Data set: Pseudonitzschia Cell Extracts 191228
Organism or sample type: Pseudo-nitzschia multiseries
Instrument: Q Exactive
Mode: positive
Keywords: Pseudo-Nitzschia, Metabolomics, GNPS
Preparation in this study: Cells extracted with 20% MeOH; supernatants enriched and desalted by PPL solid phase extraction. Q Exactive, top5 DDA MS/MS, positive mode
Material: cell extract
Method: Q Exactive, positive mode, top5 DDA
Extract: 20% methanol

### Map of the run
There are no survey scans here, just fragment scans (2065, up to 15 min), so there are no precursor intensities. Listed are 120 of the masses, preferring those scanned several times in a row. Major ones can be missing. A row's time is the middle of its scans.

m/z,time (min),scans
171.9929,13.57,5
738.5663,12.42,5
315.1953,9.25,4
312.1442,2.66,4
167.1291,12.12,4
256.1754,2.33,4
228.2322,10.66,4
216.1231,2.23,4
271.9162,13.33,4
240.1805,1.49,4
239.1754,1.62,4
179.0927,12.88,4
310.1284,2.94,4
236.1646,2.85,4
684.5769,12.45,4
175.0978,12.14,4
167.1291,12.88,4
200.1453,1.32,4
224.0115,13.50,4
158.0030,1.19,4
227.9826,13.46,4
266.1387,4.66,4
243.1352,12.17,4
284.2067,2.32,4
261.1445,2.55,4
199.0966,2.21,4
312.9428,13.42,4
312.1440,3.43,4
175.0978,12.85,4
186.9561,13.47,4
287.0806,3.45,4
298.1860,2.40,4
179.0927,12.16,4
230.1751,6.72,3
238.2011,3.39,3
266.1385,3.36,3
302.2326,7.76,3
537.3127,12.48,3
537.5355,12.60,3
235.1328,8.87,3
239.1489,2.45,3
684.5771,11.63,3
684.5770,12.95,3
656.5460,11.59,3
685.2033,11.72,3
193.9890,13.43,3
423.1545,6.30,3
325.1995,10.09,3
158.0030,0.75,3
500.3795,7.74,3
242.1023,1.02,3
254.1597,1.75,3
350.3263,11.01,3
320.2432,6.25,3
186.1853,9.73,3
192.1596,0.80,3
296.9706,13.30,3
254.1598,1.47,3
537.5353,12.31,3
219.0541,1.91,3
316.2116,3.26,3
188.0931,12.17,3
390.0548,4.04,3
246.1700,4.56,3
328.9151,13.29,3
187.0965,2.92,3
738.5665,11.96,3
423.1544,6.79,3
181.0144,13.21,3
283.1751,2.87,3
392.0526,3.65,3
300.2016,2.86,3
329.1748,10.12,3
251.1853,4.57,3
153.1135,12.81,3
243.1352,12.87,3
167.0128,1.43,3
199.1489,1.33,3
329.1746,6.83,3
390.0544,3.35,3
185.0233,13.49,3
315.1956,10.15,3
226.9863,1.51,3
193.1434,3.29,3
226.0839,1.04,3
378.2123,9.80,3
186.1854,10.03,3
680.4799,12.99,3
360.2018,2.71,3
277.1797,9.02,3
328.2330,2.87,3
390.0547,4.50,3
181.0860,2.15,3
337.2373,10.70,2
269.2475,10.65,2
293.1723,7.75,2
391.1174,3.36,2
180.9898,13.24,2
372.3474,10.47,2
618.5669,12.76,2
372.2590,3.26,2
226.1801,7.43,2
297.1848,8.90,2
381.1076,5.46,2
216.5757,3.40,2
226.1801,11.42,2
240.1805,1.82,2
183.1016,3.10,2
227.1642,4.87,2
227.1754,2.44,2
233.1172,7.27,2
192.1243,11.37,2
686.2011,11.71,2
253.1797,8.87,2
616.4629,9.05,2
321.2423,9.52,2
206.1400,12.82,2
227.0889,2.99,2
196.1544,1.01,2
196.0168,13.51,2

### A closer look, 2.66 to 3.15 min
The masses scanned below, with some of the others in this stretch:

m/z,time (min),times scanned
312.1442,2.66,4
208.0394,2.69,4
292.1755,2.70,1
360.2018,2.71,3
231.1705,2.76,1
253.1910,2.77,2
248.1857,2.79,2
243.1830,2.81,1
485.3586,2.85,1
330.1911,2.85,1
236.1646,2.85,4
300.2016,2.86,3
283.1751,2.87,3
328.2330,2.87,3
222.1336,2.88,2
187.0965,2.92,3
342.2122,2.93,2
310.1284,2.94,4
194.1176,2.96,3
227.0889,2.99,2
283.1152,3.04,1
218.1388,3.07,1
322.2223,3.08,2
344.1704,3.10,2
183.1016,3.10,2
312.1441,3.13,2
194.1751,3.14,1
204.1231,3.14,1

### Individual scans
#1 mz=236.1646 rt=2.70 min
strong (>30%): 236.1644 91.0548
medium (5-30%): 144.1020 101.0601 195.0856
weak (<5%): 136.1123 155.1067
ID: Ion C14H22NO2+, likely [M]+ of C14H22NO2; structure open. Confidence 0.71.
Ranked candidates for C14H22NO2 [M]+:
- C[N+](C)(CCCCC(=O)O)Cc1ccccc1 (in silico), p=0.17
- not listed, p=0.83
Peaks:
- 91.0548 C7H7+
- 101.0601 C5H9O2+
- 136.1123 C9H14N+
- 144.1020 C7H14NO2+ loss of C7H8
- 236.1644 C14H22NO2+ (precursor)

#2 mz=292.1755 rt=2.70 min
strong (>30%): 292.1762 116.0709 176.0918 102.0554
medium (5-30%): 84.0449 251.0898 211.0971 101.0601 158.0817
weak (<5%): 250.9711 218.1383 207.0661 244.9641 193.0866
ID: Ion formula probably C13H26NO6+. Confidence 0.61.
Peaks:
- 84.0449 C4H6NO+
- 101.0601 C5H9O2+
- 102.0554 C4H8NO2+
- 116.0709 C5H10NO2+
- 158.0817 C7H12NO3+
- 176.0918 C7H14NO4+
- 211.0971 C11H15O4+
- 218.1383 C10H20NO4+ loss of C3H6O2
- 292.1762 C13H26NO6+ (precursor)

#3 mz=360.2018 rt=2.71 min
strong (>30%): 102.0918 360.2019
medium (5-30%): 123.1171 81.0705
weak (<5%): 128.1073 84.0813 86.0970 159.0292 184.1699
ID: The ion is C17H30NO7+. Confidence 0.97.
Peaks:
- 81.0705 C6H9+
- 102.0918 C5H12NO+
- 123.1171 C9H15+
- 360.2019 C17H30NO7+ (precursor)

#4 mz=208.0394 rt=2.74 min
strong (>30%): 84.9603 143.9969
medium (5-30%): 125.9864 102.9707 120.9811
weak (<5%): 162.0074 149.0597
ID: Probably not a sample metabolite as such: calcium adduct ion, CaC7H10N3O2+. Confidence 0.80.

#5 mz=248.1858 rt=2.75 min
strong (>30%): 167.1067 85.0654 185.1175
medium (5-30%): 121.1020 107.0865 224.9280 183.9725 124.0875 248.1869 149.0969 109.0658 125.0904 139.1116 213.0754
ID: Ion C12H26NO4+, likely [M+NH4]+ of C12H22O4; structure open. Confidence 0.94.
Peaks:
- 85.0654 C5H9O+
- 107.0865 C8H11+
- 109.0658 C7H9O+
- 121.1020 C9H13+
- 139.1116 C9H15O+
- 149.0969 C10H13O+
- 167.1067 C10H15O2+
- 185.1175 C10H17O3+
- 248.1869 C12H26NO4+ (precursor)

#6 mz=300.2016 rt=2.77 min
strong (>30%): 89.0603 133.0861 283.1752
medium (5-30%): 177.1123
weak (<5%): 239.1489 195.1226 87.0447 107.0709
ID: Hexaethylene glycol, OCCOCCOCCOCCOCCOCCO; C12H26O7, [M+NH4]+. No standard was run. Confidence 0.95. Class: Organooxygen compounds.
Ranked candidates for C12H26O7 [M+NH4]+:
- Hexaethylene glycol, OCCOCCOCCOCCOCCOCCO, p=0.95
- not listed, p=0.05
Peaks:
- 89.0603 C4H9O2+ (piece *CCOCCO)
- 133.0861 C6H13O3+ (piece *CCOCCOCCO)
- 283.1752 C12H27O7+ loss of NH3

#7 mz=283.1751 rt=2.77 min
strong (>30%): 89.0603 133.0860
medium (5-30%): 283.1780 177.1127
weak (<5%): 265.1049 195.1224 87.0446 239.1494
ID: Appears at about the same time as scan 6, and together they fit one molecule, C12H26O7, as [M+NH4]+ there and [M+H]+ here. Neutral formula C12H26O7 ([M+H]+); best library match Hexaethylene glycol, SMILES OCCOCCOCCOCCOCCOCCO. Regioisomers cannot be ruled out by MS2.
Peaks:
- 87.0446 C4H7O2+
- 89.0603 C4H9O2+ (piece *CCOCCO)
- 133.0860 C6H13O3+ (piece *CCOCCOCCO)
- 177.1127 C8H17O4+ (piece *CCOCCOCCOCCO)
- 195.1224 C8H19O5+ (piece *OCCOCCOCCOCCO)
- 239.1494 C10H23O6+ loss of C2H4O
- 283.1780 C12H27O7+ (precursor)

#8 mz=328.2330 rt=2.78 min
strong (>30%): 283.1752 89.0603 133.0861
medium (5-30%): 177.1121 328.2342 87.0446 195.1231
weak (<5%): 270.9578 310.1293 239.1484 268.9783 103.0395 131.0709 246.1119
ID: [M+NH4]+ of C14H30O7; best candidate, uncertain: CCOCCOCCOCCOCCOCCOCCO. Confidence 0.61.
Ranked candidates for C14H30O7 [M+NH4]+:
- CCOCCOCCOCCOCCOCCOCCO, p=0.61
- not listed, p=0.39
Peaks:
- 87.0446 C4H7O2+
- 89.0603 C4H9O2+
- 133.0861 C6H13O3+
- 177.1121 C8H17O4+
- 195.1231 C8H19O5+
- 283.1752 C12H27O7+ loss of C2H7N
- 328.2342 C14H34NO7+ (precursor)

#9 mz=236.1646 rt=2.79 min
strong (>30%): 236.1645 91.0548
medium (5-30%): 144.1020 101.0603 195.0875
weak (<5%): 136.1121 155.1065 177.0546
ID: Ion C14H22NO2+, likely [M]+ of C14H22NO2; structure open. Confidence 0.71.
Ranked candidates for C14H22NO2 [M]+:
- C[N+](C)(CCCCC(=O)O)Cc1ccccc1 (in silico), p=0.17
- not listed, p=0.83
Peaks:
- 91.0548 C7H7+
- 101.0603 C5H9O2+
- 136.1121 C9H14N+
- 144.1020 C7H14NO2+ loss of C7H8
- 236.1645 C14H22NO2+ (precursor)

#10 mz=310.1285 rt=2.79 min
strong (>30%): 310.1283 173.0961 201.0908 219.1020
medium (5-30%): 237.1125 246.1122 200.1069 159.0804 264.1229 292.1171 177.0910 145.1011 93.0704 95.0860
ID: The ion is C15H20NO6+. Confidence 1.00.
Peaks:
- 93.0704 C7H9+
- 95.0860 C7H11+
- 145.1011 C11H13+
- 159.0804 C11H11O+
- 173.0961 C12H13O+
- 177.0910 C11H13O2+
- 200.1069 C13H14NO+
- 201.0908 C13H13O2+
- 219.1020 C13H15O3+ loss of C2H5NO3
- 237.1125 C13H17O4+ loss of C2H3NO2
- 246.1122 C14H16NO3+ loss of CH2O2 + H2O
- 264.1229 C14H18NO4+ loss of CH2O2
- 310.1283 C15H20NO6+ (precursor)

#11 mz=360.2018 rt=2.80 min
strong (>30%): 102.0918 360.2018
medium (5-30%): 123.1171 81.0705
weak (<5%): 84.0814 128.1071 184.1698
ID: The ion is C17H30NO7+. Confidence 0.97.
Peaks:
- 81.0705 C6H9+
- 84.0814 C5H10N+
- 102.0918 C5H12NO+
- 123.1171 C9H15+
- 360.2018 C17H30NO7+ (precursor)

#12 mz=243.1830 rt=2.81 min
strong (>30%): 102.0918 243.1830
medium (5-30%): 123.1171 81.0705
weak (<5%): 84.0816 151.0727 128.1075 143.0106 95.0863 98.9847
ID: By mass alone: 123.1171 C9H15+, 102.0918 C5H12NO+, 81.0705 C6H9+.

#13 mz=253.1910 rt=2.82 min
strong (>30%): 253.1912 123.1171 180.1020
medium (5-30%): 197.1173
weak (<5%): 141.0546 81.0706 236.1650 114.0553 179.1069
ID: Ion C14H25N2O2+, likely [M+H]+ of C14H24N2O2; structure open. Confidence 0.91.
Ranked candidates for C14H24N2O2 [M+H]+:
- CC1CC(=O)N(C2CC(C)(C)NC(C)(C)C2)C1=O, p=0.34
- 1-(2,2,6,6-tetramethylpiperidin-4-yl)piperidine-2,6-dione, CC1(C)CC(N2C(=O)CCCC2=O)CC(C)(C)N1, p=0.15
- not listed, p=0.51
Peaks:
- 81.0706 C6H9+
- 114.0553 C5H8NO2+
- 123.1171 C9H15+
- 180.1020 C10H14NO2+ loss of C4H11N
- 236.1650 C14H22NO2+ loss of NH3
- 253.1912 C14H25N2O2+ (precursor)

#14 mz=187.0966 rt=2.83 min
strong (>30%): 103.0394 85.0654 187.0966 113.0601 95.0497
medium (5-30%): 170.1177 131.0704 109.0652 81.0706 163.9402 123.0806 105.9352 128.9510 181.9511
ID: The ion is C9H15O4+. Confidence 1.00.
Peaks:
- 81.0706 C6H9+
- 85.0654 C5H9O+
- 95.0497 C6H7O+ loss of C3H8O3
- 103.0394 C4H7O3+ loss of C5H8O
- 109.0652 C7H9O+ loss of C2H6O3
- 113.0601 C6H9O2+ loss of C3H6O2
- 123.0806 C8H11O+ loss of CH2O2 + H2O
- 131.0704 C6H11O3+ loss of C3H4O
- 187.0966 C9H15O4+ (precursor)

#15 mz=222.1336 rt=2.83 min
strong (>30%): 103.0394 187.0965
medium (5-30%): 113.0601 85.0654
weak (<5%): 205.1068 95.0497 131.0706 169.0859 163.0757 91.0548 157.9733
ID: Ion C9H20NO5+, likely [M+NH4]+ of C9H16O5; structure open. Confidence 0.98.
Peaks:
- 85.0654 C5H9O+
- 95.0497 C6H7O+
- 103.0394 C4H7O3+
- 113.0601 C6H9O2+
- 131.0706 C6H11O3+ loss of C3H9NO2
- 187.0965 C9H15O4+ loss of H2O + NH3
- 205.1068 C9H17O5+ loss of NH3

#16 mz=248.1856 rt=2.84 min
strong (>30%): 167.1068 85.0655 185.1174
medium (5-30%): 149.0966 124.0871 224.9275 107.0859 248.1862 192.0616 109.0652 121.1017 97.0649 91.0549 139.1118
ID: The ion is C12H26NO4+. Confidence 0.99.
Peaks:
- 85.0655 C5H9O+
- 91.0549 C7H7+
- 97.0649 C6H9O+
- 107.0859 C8H11+
- 109.0652 C7H9O+
- 121.1017 C9H13+
- 139.1118 C9H15O+
- 149.0966 C10H13O+
- 167.1068 C10H15O2+
- 185.1174 C10H17O3+
- 248.1862 C12H26NO4+ (precursor)

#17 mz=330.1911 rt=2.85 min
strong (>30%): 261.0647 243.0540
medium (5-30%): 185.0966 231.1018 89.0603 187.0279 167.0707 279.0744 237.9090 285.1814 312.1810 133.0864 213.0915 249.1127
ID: By mass alone: 167.0707 C9H11O3+, 133.0864 C6H13O3+, 89.0603 C4H9O2+.

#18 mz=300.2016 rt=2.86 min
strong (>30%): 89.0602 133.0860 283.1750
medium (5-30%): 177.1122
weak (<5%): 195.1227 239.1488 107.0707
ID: Hexaethylene glycol, OCCOCCOCCOCCOCCOCCO; C12H26O7, [M+NH4]+. No standard was run. Confidence 0.95. Class: Organooxygen compounds.
Ranked candidates for C12H26O7 [M+NH4]+:
- Hexaethylene glycol, OCCOCCOCCOCCOCCOCCO, p=0.95
- not listed, p=0.05
Peaks:
- 89.0602 C4H9O2+ (piece *CCOCCO)
- 133.0860 C6H13O3+ (piece *CCOCCOCCO)
- 195.1227 C8H19O5+ (piece *OCCOCCOCCOCCO)
- 283.1750 C12H27O7+ loss of NH3

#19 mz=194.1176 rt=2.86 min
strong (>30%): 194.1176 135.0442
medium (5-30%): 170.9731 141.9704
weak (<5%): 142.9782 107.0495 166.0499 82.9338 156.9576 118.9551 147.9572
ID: The ion is C11H16NO2+. This scan alone may not settle the call. Confidence 0.97.
Peaks:
- 107.0495 C7H7O+ loss of C4H9NO
- 135.0442 C8H7O2+ loss of C3H9N
- 194.1176 C11H16NO2+ (precursor)

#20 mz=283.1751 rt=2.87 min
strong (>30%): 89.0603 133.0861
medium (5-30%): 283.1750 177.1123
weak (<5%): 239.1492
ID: Elutes with scan 6, and the two masses fit one molecule, C12H26O7, as [M+NH4]+ there and [M+H]+ here. Putatively Hexaethylene glycol (C12H26O7, [M+H]+): OCCOCCOCCOCCOCCOCCO. Class: Organic oxygen compounds / Organooxygen compounds.
Peaks:
- 89.0603 C4H9O2+ (piece *CCOCCO)
- 133.0861 C6H13O3+ (piece *CCOCCOCCO)
- 177.1123 C8H17O4+ (piece *CCOCCOCCOCCO)
- 239.1492 C10H23O6+ loss of C2H4O
- 283.1750 C12H27O7+ (precursor)

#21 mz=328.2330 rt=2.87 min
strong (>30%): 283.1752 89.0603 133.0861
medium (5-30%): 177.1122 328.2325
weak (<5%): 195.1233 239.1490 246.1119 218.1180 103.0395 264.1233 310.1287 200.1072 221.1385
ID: [M+NH4]+ of C14H30O7; best candidate, uncertain: CCOCCOCCOCCOCCOCCOCCO. Confidence 0.63. Class: Organooxygen compounds.
Ranked candidates for C14H30O7 [M+NH4]+:
- CCOCCOCCOCCOCCOCCOCCO, p=0.63
- not listed, p=0.37
Peaks:
- 89.0603 C4H9O2+
- 133.0861 C6H13O3+
- 177.1122 C8H17O4+
- 195.1233 C8H19O5+
- 283.1752 C12H27O7+ loss of C2H7N
- 328.2325 C14H34NO7+ (precursor)

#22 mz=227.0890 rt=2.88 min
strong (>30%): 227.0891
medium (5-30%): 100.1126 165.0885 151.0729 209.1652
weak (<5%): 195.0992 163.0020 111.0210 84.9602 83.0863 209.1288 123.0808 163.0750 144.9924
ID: The ion is C9H16NaO5+. Another ion of the same compound would help confirm this.

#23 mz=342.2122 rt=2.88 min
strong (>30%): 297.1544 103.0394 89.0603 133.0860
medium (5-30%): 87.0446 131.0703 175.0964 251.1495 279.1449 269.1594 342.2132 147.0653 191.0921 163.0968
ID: Tentatively CCOC(=O)COCCOCCOCCOCCOCCO or a related isomer (C14H28O8, [M+NH4]+). Confidence 0.51.
Ranked candidates for C14H28O8 [M+NH4]+:
- CCOC(=O)COCCOCCOCCOCCOCCO, p=0.42
- not listed, p=0.58
Peaks:
- 87.0446 C4H7O2+
- 89.0603 C4H9O2+
- 103.0394 C4H7O3+
- 131.0703 C6H11O3+
- 133.0860 C6H13O3+
- 147.0653 C6H11O4+
- 163.0968 C7H15O4+
- 175.0964 C8H15O4+
- 251.1495 C11H23O6+ loss of C3H9NO2
- 269.1594 C11H25O7+ loss of C3H7NO
- 279.1449 C12H23O7+
- 297.1544 C12H25O8+ loss of C2H7N
- 342.2132 C14H32NO8+ (precursor)

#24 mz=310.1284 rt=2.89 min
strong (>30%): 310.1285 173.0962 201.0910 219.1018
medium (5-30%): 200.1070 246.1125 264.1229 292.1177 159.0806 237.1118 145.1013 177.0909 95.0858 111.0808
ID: The ion is C15H20NO6+. Confidence 1.00.
Peaks:
- 95.0858 C7H11+
- 111.0808 C7H11O+
- 145.1013 C11H13+
- 159.0806 C11H11O+
- 173.0962 C12H13O+
- 177.0909 C11H13O2+
- 200.1070 C13H14NO+
- 201.0910 C13H13O2+
- 219.1018 C13H15O3+ loss of C2H5NO3
- 237.1118 C13H17O4+ loss of C2H3NO2
- 246.1125 C14H16NO3+ loss of CH2O2 + H2O
- 264.1229 C14H18NO4+ loss of CH2O2
- 310.1285 C15H20NO6+ (precursor)

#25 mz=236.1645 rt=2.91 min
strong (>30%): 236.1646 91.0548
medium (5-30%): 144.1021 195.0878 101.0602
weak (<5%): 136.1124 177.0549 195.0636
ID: Comes out with scan 13, and together they fit one molecule, C14H24N2O2, as [M+H]+ there and [M+H-NH3]+ here. The ion is then C14H22NO2+.
Ranked candidates:
- benzyl-(4-methoxy-4-oxobutyl)-dimethylazanium, COC(=O)CCC[N+](C)(C)Cc1ccccc1 as [M]+, p=0.24
- 5-(1-phenylpropan-2-ylamino)pentanoic acid, CC(Cc1ccccc1)NCCCCC(=O)O as [M+H]+, p=0.05
- not listed, p=0.71
Peaks:
- 91.0548 C7H7+
- 101.0602 C5H9O2+
- 136.1124 C9H14N+
- 144.1021 C7H14NO2+ loss of C7H8
- 236.1646 C14H22NO2+ (precursor)

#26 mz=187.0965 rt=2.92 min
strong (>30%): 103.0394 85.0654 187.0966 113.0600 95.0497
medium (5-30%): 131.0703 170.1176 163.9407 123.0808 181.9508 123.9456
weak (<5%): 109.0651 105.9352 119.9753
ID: Elutes with scan 15, and the two masses fit one molecule, C9H16O5, as [M+NH4]+ there and [M+H-H2O]+ here. So this ion is probably C9H15O4+.
Peaks:
- 85.0654 C5H9O+
- 95.0497 C6H7O+ loss of C3H8O3
- 103.0394 C4H7O3+ loss of C5H8O
- 109.0651 C7H9O+ loss of C2H6O3
- 113.0600 C6H9O2+ loss of C3H6O2
- 123.0808 C8H11O+ loss of CH2O2 + H2O
- 131.0703 C6H11O3+ loss of C3H4O
- 187.0966 C9H15O4+ (precursor)

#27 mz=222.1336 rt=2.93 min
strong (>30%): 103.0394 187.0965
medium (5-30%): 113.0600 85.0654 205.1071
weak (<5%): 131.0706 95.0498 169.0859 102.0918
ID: Ion C9H20NO5+, likely [M+NH4]+ of C9H16O5; structure open. Confidence 0.98.
Peaks:
- 85.0654 C5H9O+
- 103.0394 C4H7O3+
- 113.0600 C6H9O2+
- 131.0706 C6H11O3+ loss of C3H9NO2
- 187.0965 C9H15O4+ loss of H2O + NH3
- 205.1071 C9H17O5+ loss of NH3

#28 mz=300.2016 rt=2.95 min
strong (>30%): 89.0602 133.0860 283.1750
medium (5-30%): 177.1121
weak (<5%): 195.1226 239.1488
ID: Hexaethylene glycol, OCCOCCOCCOCCOCCOCCO; C12H26O7, [M+NH4]+. No standard was run. Confidence 0.95. Class: Organooxygen compounds.
Ranked candidates for C12H26O7 [M+NH4]+:
- Hexaethylene glycol, OCCOCCOCCOCCOCCOCCO, p=0.95
- not listed, p=0.05
Peaks:
- 89.0602 C4H9O2+ (piece *CCOCCO)
- 133.0860 C6H13O3+ (piece *CCOCCOCCO)
- 195.1226 C8H19O5+ (piece *OCCOCCOCCOCCO)
- 283.1750 C12H27O7+ loss of NH3

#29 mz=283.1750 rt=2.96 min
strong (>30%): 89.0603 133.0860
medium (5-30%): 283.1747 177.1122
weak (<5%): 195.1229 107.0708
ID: Comes out with scan 6, and the two masses fit one molecule, C12H26O7, as [M+NH4]+ there and [M+H]+ here. [M+H]+, C12H26O7, OCCOCCOCCOCCOCCOCCO, Hexaethylene glycol [level 2] Regioisomers cannot be ruled out by MS2. Compound class: Organic oxygen compounds > Organooxygen compounds.
Peaks:
- 89.0603 C4H9O2+ (piece *CCOCCO)
- 133.0860 C6H13O3+ (piece *CCOCCOCCO)
- 177.1122 C8H17O4+ (piece *CCOCCOCCOCCO)
- 195.1229 C8H19O5+ (piece *OCCOCCOCCOCCO)
- 283.1747 C12H27O7+ (precursor)

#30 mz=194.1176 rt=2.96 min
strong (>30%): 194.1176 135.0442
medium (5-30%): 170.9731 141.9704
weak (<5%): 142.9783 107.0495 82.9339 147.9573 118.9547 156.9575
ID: The ion is C11H16NO2+. This scan alone may not settle the call. Confidence 0.97.
Peaks:
- 107.0495 C7H7O+ loss of C4H9NO
- 135.0442 C8H7O2+ loss of C3H9N
- 194.1176 C11H16NO2+ (precursor)

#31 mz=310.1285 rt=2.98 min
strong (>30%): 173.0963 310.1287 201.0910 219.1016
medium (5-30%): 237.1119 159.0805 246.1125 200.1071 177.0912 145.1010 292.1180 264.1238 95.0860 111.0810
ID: The ion is C15H20NO6+. Confidence 1.00.
Peaks:
- 95.0860 C7H11+
- 111.0810 C7H11O+
- 145.1010 C11H13+
- 159.0805 C11H11O+
- 173.0963 C12H13O+
- 177.0912 C11H13O2+
- 200.1071 C13H14NO+
- 201.0910 C13H13O2+
- 219.1016 C13H15O3+ loss of C2H5NO3
- 237.1119 C13H17O4+ loss of C2H3NO2
- 246.1125 C14H16NO3+ loss of CH2O2 + H2O
- 264.1238 C14H18NO4+ loss of CH2O2
- 292.1180 C15H18NO5+ loss of H2O
- 310.1287 C15H20NO6+ (precursor)

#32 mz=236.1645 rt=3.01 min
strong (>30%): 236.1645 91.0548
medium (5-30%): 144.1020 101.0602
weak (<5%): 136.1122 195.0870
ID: Elutes with scan 13, and together they fit one molecule, C14H24N2O2, as [M+H]+ there and [M+H-NH3]+ here. So this ion is probably C14H22NO2+.
Ranked candidates for C14H22NO2 [M]+:
- C[N+](C)(CCCCC(=O)O)Cc1ccccc1 (in silico), p=0.17
- not listed, p=0.83
Peaks:
- 91.0548 C7H7+
- 101.0602 C5H9O2+
- 136.1122 C9H14N+
- 144.1020 C7H14NO2+ loss of C7H8
- 236.1645 C14H22NO2+ (precursor)

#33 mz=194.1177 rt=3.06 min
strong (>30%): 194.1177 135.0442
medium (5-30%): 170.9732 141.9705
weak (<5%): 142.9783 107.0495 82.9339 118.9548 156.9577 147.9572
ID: The ion is C11H16NO2+. This scan alone may not settle the call. Confidence 0.97.
Peaks:
- 107.0495 C7H7O+ loss of C4H9NO
- 135.0442 C8H7O2+ loss of C3H9N
- 194.1177 C11H16NO2+ (precursor)

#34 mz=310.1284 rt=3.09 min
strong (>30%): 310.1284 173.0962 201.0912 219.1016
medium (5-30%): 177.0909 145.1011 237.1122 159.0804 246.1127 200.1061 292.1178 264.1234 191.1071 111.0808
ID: The ion is C15H20NO6+. Confidence 1.00.
Peaks:
- 111.0808 C7H11O+
- 145.1011 C11H13+
- 159.0804 C11H11O+
- 173.0962 C12H13O+
- 177.0909 C11H13O2+
- 191.1071 C12H15O2+
- 201.0912 C13H13O2+
- 219.1016 C13H15O3+ loss of C2H5NO3
- 237.1122 C13H17O4+ loss of C2H3NO2
- 246.1127 C14H16NO3+ loss of CH2O2 + H2O
- 264.1234 C14H18NO4+ loss of CH2O2
- 292.1178 C15H18NO5+ loss of H2O
- 310.1284 C15H20NO6+ (precursor)

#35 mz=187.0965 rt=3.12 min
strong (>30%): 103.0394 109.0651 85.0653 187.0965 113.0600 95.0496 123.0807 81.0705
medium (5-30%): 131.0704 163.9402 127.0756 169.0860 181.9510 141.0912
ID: This mass peaks at the same time as that of scan 15, and together they fit one molecule, C9H16O5, as [M+NH4]+ there and [M+H-H2O]+ here. The ion is then C9H15O4+.
Peaks:
- 81.0705 C6H9+
- 85.0653 C5H9O+
- 95.0496 C6H7O+ loss of C3H8O3
- 103.0394 C4H7O3+ loss of C5H8O
- 109.0651 C7H9O+ loss of C2H6O3
- 113.0600 C6H9O2+ loss of C3H6O2
- 123.0807 C8H11O+ loss of CH2O2 + H2O
- 127.0756 C7H11O2+ loss of C2H4O2
- 131.0704 C6H11O3+ loss of C3H4O
- 141.0912 C8H13O2+ loss of CH2O2
- 169.0860 C9H13O3+ loss of H2O
- 187.0965 C9H15O4+ (precursor)

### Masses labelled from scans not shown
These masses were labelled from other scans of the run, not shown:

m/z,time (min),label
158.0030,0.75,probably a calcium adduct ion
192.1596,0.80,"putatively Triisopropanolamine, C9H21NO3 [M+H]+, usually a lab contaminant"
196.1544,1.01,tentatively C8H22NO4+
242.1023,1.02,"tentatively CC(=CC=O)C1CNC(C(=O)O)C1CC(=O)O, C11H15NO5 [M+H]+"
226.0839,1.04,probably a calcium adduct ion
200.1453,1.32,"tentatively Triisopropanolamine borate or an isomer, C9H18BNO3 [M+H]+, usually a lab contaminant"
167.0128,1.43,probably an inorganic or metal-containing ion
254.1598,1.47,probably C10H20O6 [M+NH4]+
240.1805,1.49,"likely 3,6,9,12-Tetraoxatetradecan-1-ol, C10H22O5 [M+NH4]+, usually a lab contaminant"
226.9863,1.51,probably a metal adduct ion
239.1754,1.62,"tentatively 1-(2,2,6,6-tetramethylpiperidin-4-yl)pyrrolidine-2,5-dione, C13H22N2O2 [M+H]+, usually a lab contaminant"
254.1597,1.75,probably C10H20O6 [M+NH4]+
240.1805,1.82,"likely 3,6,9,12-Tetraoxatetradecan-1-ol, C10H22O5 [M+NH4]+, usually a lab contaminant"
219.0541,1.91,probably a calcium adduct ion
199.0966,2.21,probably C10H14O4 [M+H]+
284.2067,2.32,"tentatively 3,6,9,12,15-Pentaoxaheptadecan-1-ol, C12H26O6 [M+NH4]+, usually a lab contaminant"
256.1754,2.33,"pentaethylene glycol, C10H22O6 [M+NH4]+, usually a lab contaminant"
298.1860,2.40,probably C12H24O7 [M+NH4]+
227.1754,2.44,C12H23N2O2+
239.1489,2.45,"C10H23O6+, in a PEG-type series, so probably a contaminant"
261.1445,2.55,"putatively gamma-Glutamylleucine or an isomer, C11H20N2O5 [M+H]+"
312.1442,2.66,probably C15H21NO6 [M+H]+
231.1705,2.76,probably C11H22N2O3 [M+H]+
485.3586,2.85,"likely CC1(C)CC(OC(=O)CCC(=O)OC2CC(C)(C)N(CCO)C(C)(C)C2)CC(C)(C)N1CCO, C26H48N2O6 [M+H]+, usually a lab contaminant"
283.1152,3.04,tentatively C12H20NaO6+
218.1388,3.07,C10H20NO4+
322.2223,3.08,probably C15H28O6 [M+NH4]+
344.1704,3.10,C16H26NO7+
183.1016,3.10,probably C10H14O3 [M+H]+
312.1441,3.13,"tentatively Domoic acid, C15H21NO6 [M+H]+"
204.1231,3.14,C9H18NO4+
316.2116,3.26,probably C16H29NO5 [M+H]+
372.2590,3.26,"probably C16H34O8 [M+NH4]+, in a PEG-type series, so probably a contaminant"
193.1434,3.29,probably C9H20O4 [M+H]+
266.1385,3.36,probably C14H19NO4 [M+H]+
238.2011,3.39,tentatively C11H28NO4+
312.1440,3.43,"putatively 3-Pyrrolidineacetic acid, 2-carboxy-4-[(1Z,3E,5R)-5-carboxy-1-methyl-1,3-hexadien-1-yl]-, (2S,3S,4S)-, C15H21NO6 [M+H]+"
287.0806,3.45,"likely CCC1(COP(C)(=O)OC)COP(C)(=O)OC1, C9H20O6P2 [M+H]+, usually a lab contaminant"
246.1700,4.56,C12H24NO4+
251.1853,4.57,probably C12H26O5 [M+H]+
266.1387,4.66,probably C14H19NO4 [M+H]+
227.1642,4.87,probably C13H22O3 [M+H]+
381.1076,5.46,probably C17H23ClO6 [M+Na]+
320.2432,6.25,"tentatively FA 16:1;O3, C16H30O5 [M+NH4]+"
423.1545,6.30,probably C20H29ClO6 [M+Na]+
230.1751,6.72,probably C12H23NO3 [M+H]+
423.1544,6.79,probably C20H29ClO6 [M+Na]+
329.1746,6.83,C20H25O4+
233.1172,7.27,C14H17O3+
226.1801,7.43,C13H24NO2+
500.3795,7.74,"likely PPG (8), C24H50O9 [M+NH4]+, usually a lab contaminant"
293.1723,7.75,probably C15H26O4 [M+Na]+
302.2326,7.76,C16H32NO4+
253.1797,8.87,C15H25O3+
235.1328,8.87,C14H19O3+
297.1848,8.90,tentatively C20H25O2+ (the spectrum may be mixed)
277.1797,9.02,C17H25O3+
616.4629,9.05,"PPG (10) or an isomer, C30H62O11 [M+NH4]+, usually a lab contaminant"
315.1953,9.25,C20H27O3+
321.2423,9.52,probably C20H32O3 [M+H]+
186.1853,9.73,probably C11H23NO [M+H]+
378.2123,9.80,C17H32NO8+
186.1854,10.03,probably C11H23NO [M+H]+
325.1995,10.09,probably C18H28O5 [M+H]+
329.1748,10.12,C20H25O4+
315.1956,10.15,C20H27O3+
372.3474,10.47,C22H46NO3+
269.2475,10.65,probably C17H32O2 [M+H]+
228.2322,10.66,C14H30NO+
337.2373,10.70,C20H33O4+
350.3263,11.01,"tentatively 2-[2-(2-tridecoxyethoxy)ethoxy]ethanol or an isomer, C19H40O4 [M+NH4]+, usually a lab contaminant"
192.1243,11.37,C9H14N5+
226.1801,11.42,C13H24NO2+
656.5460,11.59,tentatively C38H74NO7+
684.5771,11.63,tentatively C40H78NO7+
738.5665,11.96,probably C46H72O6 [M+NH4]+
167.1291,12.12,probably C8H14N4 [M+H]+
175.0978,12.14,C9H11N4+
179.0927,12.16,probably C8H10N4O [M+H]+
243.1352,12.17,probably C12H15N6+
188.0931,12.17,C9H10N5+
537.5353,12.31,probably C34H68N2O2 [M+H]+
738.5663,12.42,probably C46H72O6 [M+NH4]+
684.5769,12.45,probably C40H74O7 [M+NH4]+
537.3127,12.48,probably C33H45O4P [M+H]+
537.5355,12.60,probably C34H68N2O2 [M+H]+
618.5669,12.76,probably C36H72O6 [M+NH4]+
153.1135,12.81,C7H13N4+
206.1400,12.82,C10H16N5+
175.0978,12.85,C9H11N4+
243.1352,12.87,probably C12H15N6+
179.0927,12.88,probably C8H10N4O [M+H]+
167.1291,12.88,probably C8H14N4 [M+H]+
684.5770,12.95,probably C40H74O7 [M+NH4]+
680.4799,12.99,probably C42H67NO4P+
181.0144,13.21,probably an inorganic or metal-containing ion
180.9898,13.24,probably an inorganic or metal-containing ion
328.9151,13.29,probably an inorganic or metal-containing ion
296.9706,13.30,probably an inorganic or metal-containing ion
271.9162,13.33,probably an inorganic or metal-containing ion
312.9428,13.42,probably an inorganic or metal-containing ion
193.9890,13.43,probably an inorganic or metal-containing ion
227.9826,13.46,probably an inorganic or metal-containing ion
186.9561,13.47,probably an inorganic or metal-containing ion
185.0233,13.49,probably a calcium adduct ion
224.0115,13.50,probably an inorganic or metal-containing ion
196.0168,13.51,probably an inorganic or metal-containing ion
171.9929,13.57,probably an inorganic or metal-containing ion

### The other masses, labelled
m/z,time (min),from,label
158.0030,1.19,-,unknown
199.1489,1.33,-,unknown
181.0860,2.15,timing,probably [M+H-H2O]+ of the molecule that gives 199.0966 (C10H14O4)
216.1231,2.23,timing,probably [M+NH4]+ of the molecule that gives 199.0966 (C10H14O4)
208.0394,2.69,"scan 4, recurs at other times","probably a calcium adduct ion (perhaps background, or a peak's tail)"
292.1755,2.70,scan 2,tentatively C13H26NO6+
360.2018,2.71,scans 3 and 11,C17H30NO7+
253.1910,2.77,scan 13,probably C14H24N2O2 [M+H]+
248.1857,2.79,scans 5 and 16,probably C12H22O4 [M+NH4]+
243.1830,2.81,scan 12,unknown
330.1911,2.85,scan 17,unknown
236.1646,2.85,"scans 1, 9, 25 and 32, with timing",probably [M+H-NH3]+ of the molecule that gives 253.1910 (C14H24N2O2)
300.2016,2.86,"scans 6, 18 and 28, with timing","probably [M+NH4]+ of the molecule that gives 283.1751 (putatively Hexaethylene glycol), usually a lab contaminant"
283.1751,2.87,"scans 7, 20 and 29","putatively Hexaethylene glycol, C12H26O7 [M+H]+, usually a lab contaminant"
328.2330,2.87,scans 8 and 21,"tentatively CCOCCOCCOCCOCCOCCOCCO, C14H30O7 [M+NH4]+, usually a lab contaminant"
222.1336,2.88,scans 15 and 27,probably C9H16O5 [M+NH4]+
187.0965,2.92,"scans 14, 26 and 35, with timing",probably [M+H-H2O]+ of the molecule that gives 222.1336 (C9H16O5)
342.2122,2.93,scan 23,"tentatively CCOC(=O)COCCOCCOCCOCCOCCO or an isomer, C14H28O8 [M+NH4]+, usually a lab contaminant"
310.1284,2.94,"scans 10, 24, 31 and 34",C15H20NO6+
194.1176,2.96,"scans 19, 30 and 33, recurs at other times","probably C11H16NO2+ (perhaps background, or a peak's tail)"
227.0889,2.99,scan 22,probably C9H16NaO5+
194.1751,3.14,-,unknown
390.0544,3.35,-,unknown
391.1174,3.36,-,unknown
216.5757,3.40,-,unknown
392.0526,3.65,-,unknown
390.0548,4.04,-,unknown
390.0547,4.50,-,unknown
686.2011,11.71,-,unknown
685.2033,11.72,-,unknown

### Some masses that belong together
- At 2.21 min, 3 masses probably come from one molecule, C10H14O4: 199.0966 [M+H]+, 216.1231 [M+NH4]+ and 181.0860 [M+H-H2O]+.
- At 2.77 min, 2 masses probably come from one molecule, C14H24N2O2: 253.1910 [M+H]+ and 236.1646 [M+H-NH3]+.
- At 2.87 min, 2 masses probably come from one molecule, putatively Hexaethylene glycol (C12H26O7), usually a lab contaminant: 283.1751 [M+H]+ and 300.2016 [M+NH4]+.
- At 2.88 min, 2 masses probably come from one molecule, C9H16O5: 222.1336 [M+NH4]+ and 187.0965 [M+H-H2O]+.